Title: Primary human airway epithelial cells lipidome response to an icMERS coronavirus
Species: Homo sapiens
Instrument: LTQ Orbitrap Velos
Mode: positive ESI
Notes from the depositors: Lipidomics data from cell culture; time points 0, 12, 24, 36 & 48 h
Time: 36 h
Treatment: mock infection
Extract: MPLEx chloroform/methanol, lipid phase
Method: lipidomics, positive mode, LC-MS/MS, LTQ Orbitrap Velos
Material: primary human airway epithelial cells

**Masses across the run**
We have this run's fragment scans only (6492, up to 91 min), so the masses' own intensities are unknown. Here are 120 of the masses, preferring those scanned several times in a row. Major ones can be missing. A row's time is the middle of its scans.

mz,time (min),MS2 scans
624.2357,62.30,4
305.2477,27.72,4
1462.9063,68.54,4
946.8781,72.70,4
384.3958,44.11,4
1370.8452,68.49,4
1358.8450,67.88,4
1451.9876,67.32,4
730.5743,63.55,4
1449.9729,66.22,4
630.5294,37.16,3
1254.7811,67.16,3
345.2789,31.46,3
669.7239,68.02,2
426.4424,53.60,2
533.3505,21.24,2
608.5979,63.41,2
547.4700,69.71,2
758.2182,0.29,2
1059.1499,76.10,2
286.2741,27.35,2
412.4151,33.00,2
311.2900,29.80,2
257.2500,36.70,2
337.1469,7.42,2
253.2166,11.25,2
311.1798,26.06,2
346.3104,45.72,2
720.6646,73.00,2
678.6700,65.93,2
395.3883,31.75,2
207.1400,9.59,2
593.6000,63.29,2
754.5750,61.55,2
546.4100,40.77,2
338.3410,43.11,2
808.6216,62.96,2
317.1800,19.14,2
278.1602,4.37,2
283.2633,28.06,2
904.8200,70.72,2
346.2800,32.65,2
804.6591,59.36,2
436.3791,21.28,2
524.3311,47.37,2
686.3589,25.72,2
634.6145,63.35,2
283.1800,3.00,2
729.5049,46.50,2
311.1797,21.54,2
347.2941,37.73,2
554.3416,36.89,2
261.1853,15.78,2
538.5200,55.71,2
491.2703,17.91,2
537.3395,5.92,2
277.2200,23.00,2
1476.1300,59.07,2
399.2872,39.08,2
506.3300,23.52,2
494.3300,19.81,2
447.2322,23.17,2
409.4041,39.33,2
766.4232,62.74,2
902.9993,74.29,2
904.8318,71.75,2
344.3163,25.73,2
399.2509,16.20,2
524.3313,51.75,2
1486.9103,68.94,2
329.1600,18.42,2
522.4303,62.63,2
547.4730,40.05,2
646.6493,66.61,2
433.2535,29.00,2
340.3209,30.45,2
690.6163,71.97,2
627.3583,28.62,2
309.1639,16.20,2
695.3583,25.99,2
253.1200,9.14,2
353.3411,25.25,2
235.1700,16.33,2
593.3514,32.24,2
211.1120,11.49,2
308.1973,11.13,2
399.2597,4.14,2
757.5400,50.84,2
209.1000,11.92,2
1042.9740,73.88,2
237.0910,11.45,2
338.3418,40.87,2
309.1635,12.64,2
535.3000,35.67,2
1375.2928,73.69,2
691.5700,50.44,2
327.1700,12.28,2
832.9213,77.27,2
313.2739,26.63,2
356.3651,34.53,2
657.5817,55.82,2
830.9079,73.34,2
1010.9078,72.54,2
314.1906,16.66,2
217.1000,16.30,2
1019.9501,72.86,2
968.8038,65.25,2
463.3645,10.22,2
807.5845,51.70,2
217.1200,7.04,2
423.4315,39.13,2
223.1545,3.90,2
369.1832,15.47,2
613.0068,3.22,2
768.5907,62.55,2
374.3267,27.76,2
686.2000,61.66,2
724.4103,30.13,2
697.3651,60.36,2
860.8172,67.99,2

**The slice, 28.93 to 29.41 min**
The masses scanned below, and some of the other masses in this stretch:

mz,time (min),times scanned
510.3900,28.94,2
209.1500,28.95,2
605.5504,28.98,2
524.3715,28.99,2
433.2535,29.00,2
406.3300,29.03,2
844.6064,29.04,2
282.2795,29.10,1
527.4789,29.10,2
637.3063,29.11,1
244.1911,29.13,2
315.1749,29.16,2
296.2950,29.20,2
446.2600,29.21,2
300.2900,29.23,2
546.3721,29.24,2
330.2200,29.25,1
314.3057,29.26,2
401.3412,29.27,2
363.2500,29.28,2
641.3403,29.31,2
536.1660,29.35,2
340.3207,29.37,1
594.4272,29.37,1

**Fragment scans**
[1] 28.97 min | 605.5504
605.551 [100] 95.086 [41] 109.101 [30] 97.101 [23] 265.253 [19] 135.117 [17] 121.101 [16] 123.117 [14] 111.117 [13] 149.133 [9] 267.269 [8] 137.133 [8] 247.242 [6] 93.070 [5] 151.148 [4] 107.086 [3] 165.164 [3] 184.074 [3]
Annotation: Likely formula C39H74O5 ([M+H-H2O]+, ion C39H73O4+). Confidence 0.94.
Peak assignments: 93.070 = C7H9+; 95.086 = C7H11+; 97.101 = C7H13+; 107.086 = C8H11+; 109.101 = C8H13+; 111.117 = C8H15+; 121.101 = C9H13+; 123.117 = C9H15+; 135.117 = C10H15+; 137.133 = C10H17+; 149.133 = C11H17+; 151.148 = C11H19+; 165.164 = C12H21+; 247.242 = C18H31+; 265.253 = C18H33O+; 267.269 = C18H35O+; 605.551 = C39H73O4+ precursor

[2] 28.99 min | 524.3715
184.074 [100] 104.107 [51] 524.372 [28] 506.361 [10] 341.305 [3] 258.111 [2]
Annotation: Fragments are those of a lysophosphatidylcholine. Mass fits LPC 18:0, C26H54NO7P, as [M+H]+.
Peak assignments: 104.107 = C5H14NO+; 184.074 = C5H15NO4P+; 506.361 = C26H53NO6P+ loss of H2O; 524.372 = C26H55NO7P+ precursor

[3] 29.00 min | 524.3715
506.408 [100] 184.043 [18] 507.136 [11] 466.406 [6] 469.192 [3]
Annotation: The ion is C26H55NO7P+. Some main peaks are unassigned, so the spectrum may be mixed.

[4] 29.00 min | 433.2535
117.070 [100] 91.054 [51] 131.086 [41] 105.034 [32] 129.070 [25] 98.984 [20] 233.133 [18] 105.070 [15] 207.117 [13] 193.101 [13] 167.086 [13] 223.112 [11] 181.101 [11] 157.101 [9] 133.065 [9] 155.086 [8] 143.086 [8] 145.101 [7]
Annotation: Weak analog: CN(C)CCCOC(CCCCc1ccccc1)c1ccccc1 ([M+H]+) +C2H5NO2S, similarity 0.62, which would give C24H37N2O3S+. Ranked ion formulas (unconfirmed): C20H37N2O8+, score 0.27. Small ions: 157.101 C12H13+, 155.086 C12H11+, 145.101 C11H13+, 143.086 C11H11+, 131.086 C10H11+, 129.070 C10H9+, 117.070 C9H9+, 105.070 C8H9+, 91.054 C7H7+. Often a marker: 91.054 (benzyl or tropylium); isomers are possible.

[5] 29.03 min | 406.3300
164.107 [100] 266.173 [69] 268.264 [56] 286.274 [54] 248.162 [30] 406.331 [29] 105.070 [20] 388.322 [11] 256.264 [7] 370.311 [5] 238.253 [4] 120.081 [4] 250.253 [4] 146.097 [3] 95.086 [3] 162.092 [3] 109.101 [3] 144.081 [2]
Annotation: Small ions: 164.107 C10H14NO+, 105.070 C8H9+.

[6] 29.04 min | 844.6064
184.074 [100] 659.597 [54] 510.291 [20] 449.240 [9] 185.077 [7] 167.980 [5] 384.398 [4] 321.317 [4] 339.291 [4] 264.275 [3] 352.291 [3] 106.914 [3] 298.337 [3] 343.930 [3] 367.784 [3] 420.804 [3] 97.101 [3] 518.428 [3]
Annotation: Fragments are those of a phosphatidylserine. Mass fits PS 40:2, C46H86NO10P, as [M+H]+.
Peak assignments: 659.597 = C43H79O4+

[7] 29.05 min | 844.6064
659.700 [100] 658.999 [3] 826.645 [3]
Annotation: The ion is C46H87NO10P+. This scan alone may not settle the call. Some main peaks are unassigned, so the spectrum may be mixed.

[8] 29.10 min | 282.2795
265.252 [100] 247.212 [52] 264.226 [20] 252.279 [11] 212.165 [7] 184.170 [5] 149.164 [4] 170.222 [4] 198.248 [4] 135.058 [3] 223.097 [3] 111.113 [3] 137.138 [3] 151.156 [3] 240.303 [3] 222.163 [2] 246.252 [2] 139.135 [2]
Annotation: The ion is C18H36NO+. Confidence 0.95.
Peak assignments: 184.170 = C11H22NO+ loss of C7H14; 265.252 = C18H33O+ loss of NH3

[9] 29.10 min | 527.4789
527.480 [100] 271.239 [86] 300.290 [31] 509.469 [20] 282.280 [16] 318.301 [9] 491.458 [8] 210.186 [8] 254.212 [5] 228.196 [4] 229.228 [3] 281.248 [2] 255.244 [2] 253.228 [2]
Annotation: Likely formula C31H62N2O4 ([M+H]+, ion C31H63N2O4+). Confidence 0.76.
Peak assignments: 210.186 = C13H24NO+; 228.196 = C13H26NO2+; 254.212 = C15H28NO2+; 271.239 = C15H31N2O2+; 282.280 = C18H36NO+; 300.290 = C18H38NO2+; 318.301 = C18H40NO3+; 491.458 = C31H59N2O2+ loss of 2 H2O; 509.469 = C31H61N2O3+ loss of H2O; 527.480 = C31H63N2O4+ precursor

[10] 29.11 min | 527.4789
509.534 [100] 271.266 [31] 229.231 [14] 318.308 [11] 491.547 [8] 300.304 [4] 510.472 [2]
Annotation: The ion is C31H63N2O4+. This scan alone may not settle the call. Some main peaks are unassigned, so the spectrum may be mixed.

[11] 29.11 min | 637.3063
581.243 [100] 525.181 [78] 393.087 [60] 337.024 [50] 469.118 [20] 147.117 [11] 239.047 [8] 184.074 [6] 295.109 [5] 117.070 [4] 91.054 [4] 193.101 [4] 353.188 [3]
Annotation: Best ion formula, uncertain: C33H51O8P2+. Confidence 0.58.
Peak assignments: 117.070 = C9H9+; 147.117 = C11H15+; 239.047 = C11H12O4P+; 295.109 = C15H20O4P+; 337.024 = C11H15O8P2+; 393.087 = C15H23O8P2+; 469.118 = C21H27O8P2+; 525.181 = C25H35O8P2+; 581.243 = C29H43O8P2+ loss of C4H8
Possible structures for C33H50O8P2 [M+H]+ (probability): 0.47 CC(C)(C)c1ccc(OP2(=O)OCC3(CO2)COP(=O)(Oc2ccc(C(C)(C)C)cc2C(C)(C)C)OC3)c(C(C)(C)C)c1; 0.53 something else

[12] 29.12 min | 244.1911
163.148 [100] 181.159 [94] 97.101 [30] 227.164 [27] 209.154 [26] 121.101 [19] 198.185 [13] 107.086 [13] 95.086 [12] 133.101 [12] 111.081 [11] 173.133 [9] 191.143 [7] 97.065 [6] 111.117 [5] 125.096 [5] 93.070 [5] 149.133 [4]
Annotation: The ion is C13H26NO3+. Confidence 1.00.
Peak assignments: 93.070 = C7H9+; 95.086 = C7H11+; 97.065 = C6H9O+; 97.101 = C7H13+; 107.086 = C8H11+; 111.081 = C7H11O+; 111.117 = C8H15+; 121.101 = C9H13+; 125.096 = C8H13O+; 133.101 = C10H13+; 149.133 = C11H17+; 163.148 = C12H19+; 173.133 = C13H17+; 181.159 = C12H21O+ loss of CH5NO2; 191.143 = C13H19O+ loss of 2 H2O + NH3; 198.185 = C12H24NO+ loss of CH2O2; 209.154 = C13H21O2+ loss of H2O + NH3; 227.164 = C13H23O3+ loss of NH3

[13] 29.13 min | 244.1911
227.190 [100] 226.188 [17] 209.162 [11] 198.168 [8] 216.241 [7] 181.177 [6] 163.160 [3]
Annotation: The ion is C13H26NO3+. This scan alone may not settle the call.

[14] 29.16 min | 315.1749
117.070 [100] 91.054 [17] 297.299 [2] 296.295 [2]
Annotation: Best ion formula, uncertain: C23H23O+. Confidence 0.78.
Peak assignments: 91.054 = C7H7+; 117.070 = C9H9+

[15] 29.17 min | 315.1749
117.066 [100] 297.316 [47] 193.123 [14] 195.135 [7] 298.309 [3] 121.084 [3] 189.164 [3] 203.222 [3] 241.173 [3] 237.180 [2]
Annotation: Best ion formula, uncertain: C23H23O+. This scan alone may not settle the call. Some main peaks are unassigned, so the spectrum may be mixed.

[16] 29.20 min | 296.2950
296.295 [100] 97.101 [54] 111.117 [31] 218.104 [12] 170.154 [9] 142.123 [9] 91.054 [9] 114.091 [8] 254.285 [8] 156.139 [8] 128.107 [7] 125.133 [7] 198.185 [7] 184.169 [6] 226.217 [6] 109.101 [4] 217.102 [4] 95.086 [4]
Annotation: Likely formula C19H37NO ([M+H]+, ion C19H38NO+). Confidence 0.93.
Peak assignments: 91.054 = C7H7+; 95.086 = C7H11+; 97.101 = C7H13+; 109.101 = C8H13+; 111.117 = C8H15+; 114.091 = C6H12NO+; 125.133 = C9H17+; 128.107 = C7H14NO+; 142.123 = C8H16NO+; 156.139 = C9H18NO+; 170.154 = C10H20NO+; 184.169 = C11H22NO+; 198.185 = C12H24NO+ loss of C7H14; 226.217 = C14H28NO+ loss of C5H10; 254.285 = C17H36N+ loss of C2H2O; 296.295 = C19H38NO+ precursor

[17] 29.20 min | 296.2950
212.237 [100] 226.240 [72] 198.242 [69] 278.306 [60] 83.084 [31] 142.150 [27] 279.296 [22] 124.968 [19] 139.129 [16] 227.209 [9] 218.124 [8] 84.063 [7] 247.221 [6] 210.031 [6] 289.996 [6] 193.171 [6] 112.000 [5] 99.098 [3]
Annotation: Best ion formula, uncertain: C19H38NO+. Some main peaks are unassigned, so the spectrum may be mixed.

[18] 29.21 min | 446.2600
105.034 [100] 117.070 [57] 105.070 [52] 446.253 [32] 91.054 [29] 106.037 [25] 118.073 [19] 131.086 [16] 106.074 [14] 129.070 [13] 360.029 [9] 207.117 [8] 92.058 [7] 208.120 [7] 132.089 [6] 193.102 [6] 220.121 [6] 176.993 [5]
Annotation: Small ions: 131.086 C10H11+, 129.070 C10H9+, 117.070 C9H9+, 105.070 C8H9+, 91.054 C7H7+. Often a marker: 91.054 (benzyl or tropylium); isomers are possible.

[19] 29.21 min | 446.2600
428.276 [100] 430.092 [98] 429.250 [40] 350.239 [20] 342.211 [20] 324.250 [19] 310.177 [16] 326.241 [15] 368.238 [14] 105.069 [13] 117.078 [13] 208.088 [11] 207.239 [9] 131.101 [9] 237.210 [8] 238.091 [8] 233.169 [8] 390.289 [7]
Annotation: Small ions: 105.069 C8H9+.

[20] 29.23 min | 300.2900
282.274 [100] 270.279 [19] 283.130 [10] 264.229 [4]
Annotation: The ion is C18H38NO2+. Some main peaks are unassigned, so the spectrum may be mixed.

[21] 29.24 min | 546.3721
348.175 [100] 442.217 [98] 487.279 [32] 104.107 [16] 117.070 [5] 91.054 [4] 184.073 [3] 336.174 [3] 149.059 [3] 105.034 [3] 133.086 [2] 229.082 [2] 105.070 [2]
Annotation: Small ions: 117.070 C9H9+, 104.107 C5H14NO+. Often a marker: 104.107 (choline); isomers are possible.

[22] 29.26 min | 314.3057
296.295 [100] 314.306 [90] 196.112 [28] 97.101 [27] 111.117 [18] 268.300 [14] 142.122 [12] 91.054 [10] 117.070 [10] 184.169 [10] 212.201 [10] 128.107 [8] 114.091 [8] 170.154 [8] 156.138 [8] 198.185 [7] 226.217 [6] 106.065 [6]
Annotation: Likely formula C19H39NO2 ([M+H]+, ion C19H40NO2+). Confidence 0.96.
Peak assignments: 91.054 = C7H7+; 97.101 = C7H13+; 111.117 = C8H15+; 114.091 = C6H12NO+; 128.107 = C7H14NO+; 142.122 = C8H16NO+; 156.138 = C9H18NO+; 170.154 = C10H20NO+; 184.169 = C11H22NO+; 198.185 = C12H24NO+; 212.201 = C13H26NO+; 226.217 = C14H28NO+ loss of C5H12O; 268.300 = C18H38N+ loss of CH2O2; 296.295 = C19H38NO+ loss of H2O; 314.306 = C19H40NO2+ precursor

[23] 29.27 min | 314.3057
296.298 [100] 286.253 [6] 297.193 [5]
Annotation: The ion is C19H40NO2+.

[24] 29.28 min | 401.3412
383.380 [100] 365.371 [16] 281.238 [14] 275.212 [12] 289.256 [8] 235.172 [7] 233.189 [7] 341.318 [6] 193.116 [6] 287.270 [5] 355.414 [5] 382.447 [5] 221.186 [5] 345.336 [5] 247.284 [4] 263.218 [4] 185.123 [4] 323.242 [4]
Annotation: Best ion formula, uncertain: C27H45O2+. Some main peaks are unassigned, so the spectrum may be mixed.

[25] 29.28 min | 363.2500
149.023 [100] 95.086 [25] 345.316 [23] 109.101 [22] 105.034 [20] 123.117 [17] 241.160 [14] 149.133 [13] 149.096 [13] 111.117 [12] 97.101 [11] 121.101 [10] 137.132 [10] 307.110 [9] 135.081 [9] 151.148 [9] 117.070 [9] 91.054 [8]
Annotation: Small ions: 151.148 C11H19+, 149.133 C11H17+, 135.081 C9H11O+, 123.117 C9H15+, 121.101 C9H13+, 117.070 C9H9+, 111.117 C8H15+, 109.101 C8H13+, 97.101 C7H13+, 95.086 C7H11+, 91.054 C7H7+.

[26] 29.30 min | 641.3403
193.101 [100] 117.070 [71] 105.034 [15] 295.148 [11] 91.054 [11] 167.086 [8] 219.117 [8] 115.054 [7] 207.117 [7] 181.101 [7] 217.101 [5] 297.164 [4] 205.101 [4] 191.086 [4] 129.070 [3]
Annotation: Best ion formula, uncertain: C47H45O2+. Confidence 0.60.
Peak assignments: 91.054 = C7H7+; 105.034 = C7H5O+; 115.054 = C9H7+; 117.070 = C9H9+; 167.086 = C13H11+; 181.101 = C14H13+; 193.101 = C15H13+; 207.117 = C16H15+; 217.101 = C17H13+; 219.117 = C17H15+; 295.148 = C23H19+
Possible structures for C47H44O2 [M+H]+ (probability): 0.11 O=C(CC(CC(CC(CC(CC(=O)c1ccccc1)c1ccccc1)c1ccccc1)c1ccccc1)c1ccccc1)c1ccccc1 (in silico); 0.89 something else

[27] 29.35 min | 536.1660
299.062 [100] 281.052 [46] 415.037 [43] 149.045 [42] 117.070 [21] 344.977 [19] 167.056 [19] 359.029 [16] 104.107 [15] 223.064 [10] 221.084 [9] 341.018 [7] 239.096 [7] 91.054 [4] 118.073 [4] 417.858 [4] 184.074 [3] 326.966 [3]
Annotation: Small ions: 117.070 C9H9+, 104.107 C5H14NO+.

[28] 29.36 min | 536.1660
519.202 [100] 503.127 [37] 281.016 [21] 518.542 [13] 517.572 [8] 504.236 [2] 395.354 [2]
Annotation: Likely siloxane background ion. This scan alone may not settle the call. Confidence 0.93.

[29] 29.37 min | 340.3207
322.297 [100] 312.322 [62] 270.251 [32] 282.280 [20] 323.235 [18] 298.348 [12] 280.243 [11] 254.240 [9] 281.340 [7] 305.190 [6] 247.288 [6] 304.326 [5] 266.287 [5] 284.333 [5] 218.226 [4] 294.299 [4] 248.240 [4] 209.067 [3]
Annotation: Best ion formula, uncertain: C21H42NO2+.

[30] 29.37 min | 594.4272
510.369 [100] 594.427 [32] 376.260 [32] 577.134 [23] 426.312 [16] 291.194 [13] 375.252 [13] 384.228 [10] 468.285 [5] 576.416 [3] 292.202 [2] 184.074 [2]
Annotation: Ranked ion formulas (unconfirmed): C36H56N3O4+, score 0.23.

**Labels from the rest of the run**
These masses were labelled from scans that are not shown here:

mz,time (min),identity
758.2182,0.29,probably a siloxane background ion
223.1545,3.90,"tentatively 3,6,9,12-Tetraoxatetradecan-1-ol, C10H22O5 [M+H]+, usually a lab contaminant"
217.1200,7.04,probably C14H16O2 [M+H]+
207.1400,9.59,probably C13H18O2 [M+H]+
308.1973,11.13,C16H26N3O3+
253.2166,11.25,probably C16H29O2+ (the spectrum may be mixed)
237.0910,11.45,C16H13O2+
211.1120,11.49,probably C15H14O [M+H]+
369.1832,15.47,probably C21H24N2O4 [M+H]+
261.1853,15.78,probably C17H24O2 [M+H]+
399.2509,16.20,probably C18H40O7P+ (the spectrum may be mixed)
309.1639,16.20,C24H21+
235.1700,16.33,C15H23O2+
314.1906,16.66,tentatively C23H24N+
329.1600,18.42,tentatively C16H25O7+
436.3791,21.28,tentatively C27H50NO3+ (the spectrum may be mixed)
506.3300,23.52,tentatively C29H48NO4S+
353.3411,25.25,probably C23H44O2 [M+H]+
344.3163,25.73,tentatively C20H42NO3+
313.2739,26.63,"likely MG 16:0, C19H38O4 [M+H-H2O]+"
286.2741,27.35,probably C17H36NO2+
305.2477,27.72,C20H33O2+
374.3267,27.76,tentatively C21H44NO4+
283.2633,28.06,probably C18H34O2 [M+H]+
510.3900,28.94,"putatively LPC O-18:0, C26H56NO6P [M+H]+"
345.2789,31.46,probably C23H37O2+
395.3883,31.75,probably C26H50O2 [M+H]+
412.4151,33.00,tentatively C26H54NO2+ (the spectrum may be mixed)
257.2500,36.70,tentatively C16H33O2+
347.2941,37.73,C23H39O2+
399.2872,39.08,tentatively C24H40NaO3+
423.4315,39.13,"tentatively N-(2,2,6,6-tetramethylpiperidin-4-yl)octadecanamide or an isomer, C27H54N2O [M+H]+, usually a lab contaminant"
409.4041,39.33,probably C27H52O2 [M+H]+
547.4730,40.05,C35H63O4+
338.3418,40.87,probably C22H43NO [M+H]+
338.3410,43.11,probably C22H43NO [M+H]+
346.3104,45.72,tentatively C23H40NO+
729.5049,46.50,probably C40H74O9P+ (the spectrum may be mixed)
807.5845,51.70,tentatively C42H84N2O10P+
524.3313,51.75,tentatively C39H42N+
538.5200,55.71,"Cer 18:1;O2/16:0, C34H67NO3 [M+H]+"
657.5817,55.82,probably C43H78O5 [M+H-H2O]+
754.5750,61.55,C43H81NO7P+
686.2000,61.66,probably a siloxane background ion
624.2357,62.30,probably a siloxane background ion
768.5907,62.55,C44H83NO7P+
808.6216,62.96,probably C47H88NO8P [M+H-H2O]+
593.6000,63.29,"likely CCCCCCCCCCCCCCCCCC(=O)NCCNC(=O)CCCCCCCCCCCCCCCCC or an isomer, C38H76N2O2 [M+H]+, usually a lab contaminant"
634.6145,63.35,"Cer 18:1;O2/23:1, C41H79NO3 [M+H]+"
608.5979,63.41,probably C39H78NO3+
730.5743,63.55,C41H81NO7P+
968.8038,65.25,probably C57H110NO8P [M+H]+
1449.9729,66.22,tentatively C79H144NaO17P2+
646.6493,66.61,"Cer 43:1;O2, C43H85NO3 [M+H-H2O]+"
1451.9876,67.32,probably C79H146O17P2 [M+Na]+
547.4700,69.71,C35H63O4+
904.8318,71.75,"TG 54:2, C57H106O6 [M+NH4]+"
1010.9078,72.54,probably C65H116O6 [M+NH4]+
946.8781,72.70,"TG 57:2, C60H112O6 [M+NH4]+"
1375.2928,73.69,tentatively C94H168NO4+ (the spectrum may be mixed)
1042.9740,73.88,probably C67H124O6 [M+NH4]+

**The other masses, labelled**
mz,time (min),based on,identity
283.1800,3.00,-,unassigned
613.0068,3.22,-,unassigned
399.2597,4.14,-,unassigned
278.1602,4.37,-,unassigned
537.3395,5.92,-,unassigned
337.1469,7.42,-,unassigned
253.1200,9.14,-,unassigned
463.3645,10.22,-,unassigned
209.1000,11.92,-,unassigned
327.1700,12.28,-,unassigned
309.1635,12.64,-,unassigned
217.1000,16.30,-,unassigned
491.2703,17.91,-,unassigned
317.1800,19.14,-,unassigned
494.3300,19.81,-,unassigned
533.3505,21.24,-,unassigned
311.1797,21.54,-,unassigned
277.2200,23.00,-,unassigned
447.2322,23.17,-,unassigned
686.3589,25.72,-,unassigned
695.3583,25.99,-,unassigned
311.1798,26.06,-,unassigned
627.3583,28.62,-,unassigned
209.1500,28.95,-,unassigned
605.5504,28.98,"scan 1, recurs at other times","probably C39H74O5 [M+H-H2O]+ (perhaps background, or a peak's tail)"
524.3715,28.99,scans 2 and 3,"LPC 18:0, C26H54NO7P [M+H]+"
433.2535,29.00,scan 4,unassigned
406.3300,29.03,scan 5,unassigned
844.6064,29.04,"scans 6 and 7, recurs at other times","PS 40:2, C46H86NO10P [M+H]+ (perhaps background, or a peak's tail)"
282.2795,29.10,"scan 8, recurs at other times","C18H36NO+ (perhaps background, or a peak's tail)"
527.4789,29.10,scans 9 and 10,probably C31H62N2O4 [M+H]+
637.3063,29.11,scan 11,tentatively C33H51O8P2+
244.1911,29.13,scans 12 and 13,C13H26NO3+
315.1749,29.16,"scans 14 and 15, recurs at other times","tentatively C23H23O+ (perhaps background, or a peak's tail)"
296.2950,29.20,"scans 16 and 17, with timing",probably [M+H-H2O]+ of the molecule that gives 314.3057 (C19H39NO2)
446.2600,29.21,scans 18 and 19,unassigned
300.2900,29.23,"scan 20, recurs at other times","probably C18H38NO2+ (the spectrum may be mixed) (perhaps background, or a peak's tail)"
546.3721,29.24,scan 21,unassigned
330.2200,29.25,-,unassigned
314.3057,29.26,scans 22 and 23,probably C19H39NO2 [M+H]+
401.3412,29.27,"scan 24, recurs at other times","tentatively C27H45O2+ (the spectrum may be mixed) (perhaps background, or a peak's tail)"
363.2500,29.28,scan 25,unassigned
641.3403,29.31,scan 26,tentatively C47H45O2+
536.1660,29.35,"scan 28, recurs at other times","probably a siloxane background ion (perhaps background, or a peak's tail)"
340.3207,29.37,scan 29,tentatively C21H42NO2+
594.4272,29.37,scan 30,unassigned
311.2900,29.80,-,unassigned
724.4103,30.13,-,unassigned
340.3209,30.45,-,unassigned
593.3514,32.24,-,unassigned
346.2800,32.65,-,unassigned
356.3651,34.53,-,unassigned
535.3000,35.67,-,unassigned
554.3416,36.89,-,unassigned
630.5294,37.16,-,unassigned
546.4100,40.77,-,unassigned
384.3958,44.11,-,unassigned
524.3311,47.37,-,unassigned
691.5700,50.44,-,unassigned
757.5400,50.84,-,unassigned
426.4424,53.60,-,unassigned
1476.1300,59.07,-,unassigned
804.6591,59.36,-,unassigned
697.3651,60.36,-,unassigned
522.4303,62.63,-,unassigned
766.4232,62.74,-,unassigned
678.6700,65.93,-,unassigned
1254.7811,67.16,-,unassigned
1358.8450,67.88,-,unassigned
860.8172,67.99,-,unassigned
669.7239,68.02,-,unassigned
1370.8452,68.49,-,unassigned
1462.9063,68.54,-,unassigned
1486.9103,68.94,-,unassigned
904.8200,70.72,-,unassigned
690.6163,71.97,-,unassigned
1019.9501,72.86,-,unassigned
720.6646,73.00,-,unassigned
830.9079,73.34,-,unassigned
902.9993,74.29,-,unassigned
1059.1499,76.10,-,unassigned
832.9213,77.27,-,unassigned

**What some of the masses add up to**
- At 29.26 min, 2 masses probably come from one molecule, C19H39NO2: 314.3057 [M+H]+ and 296.2950 [M+H-H2O]+.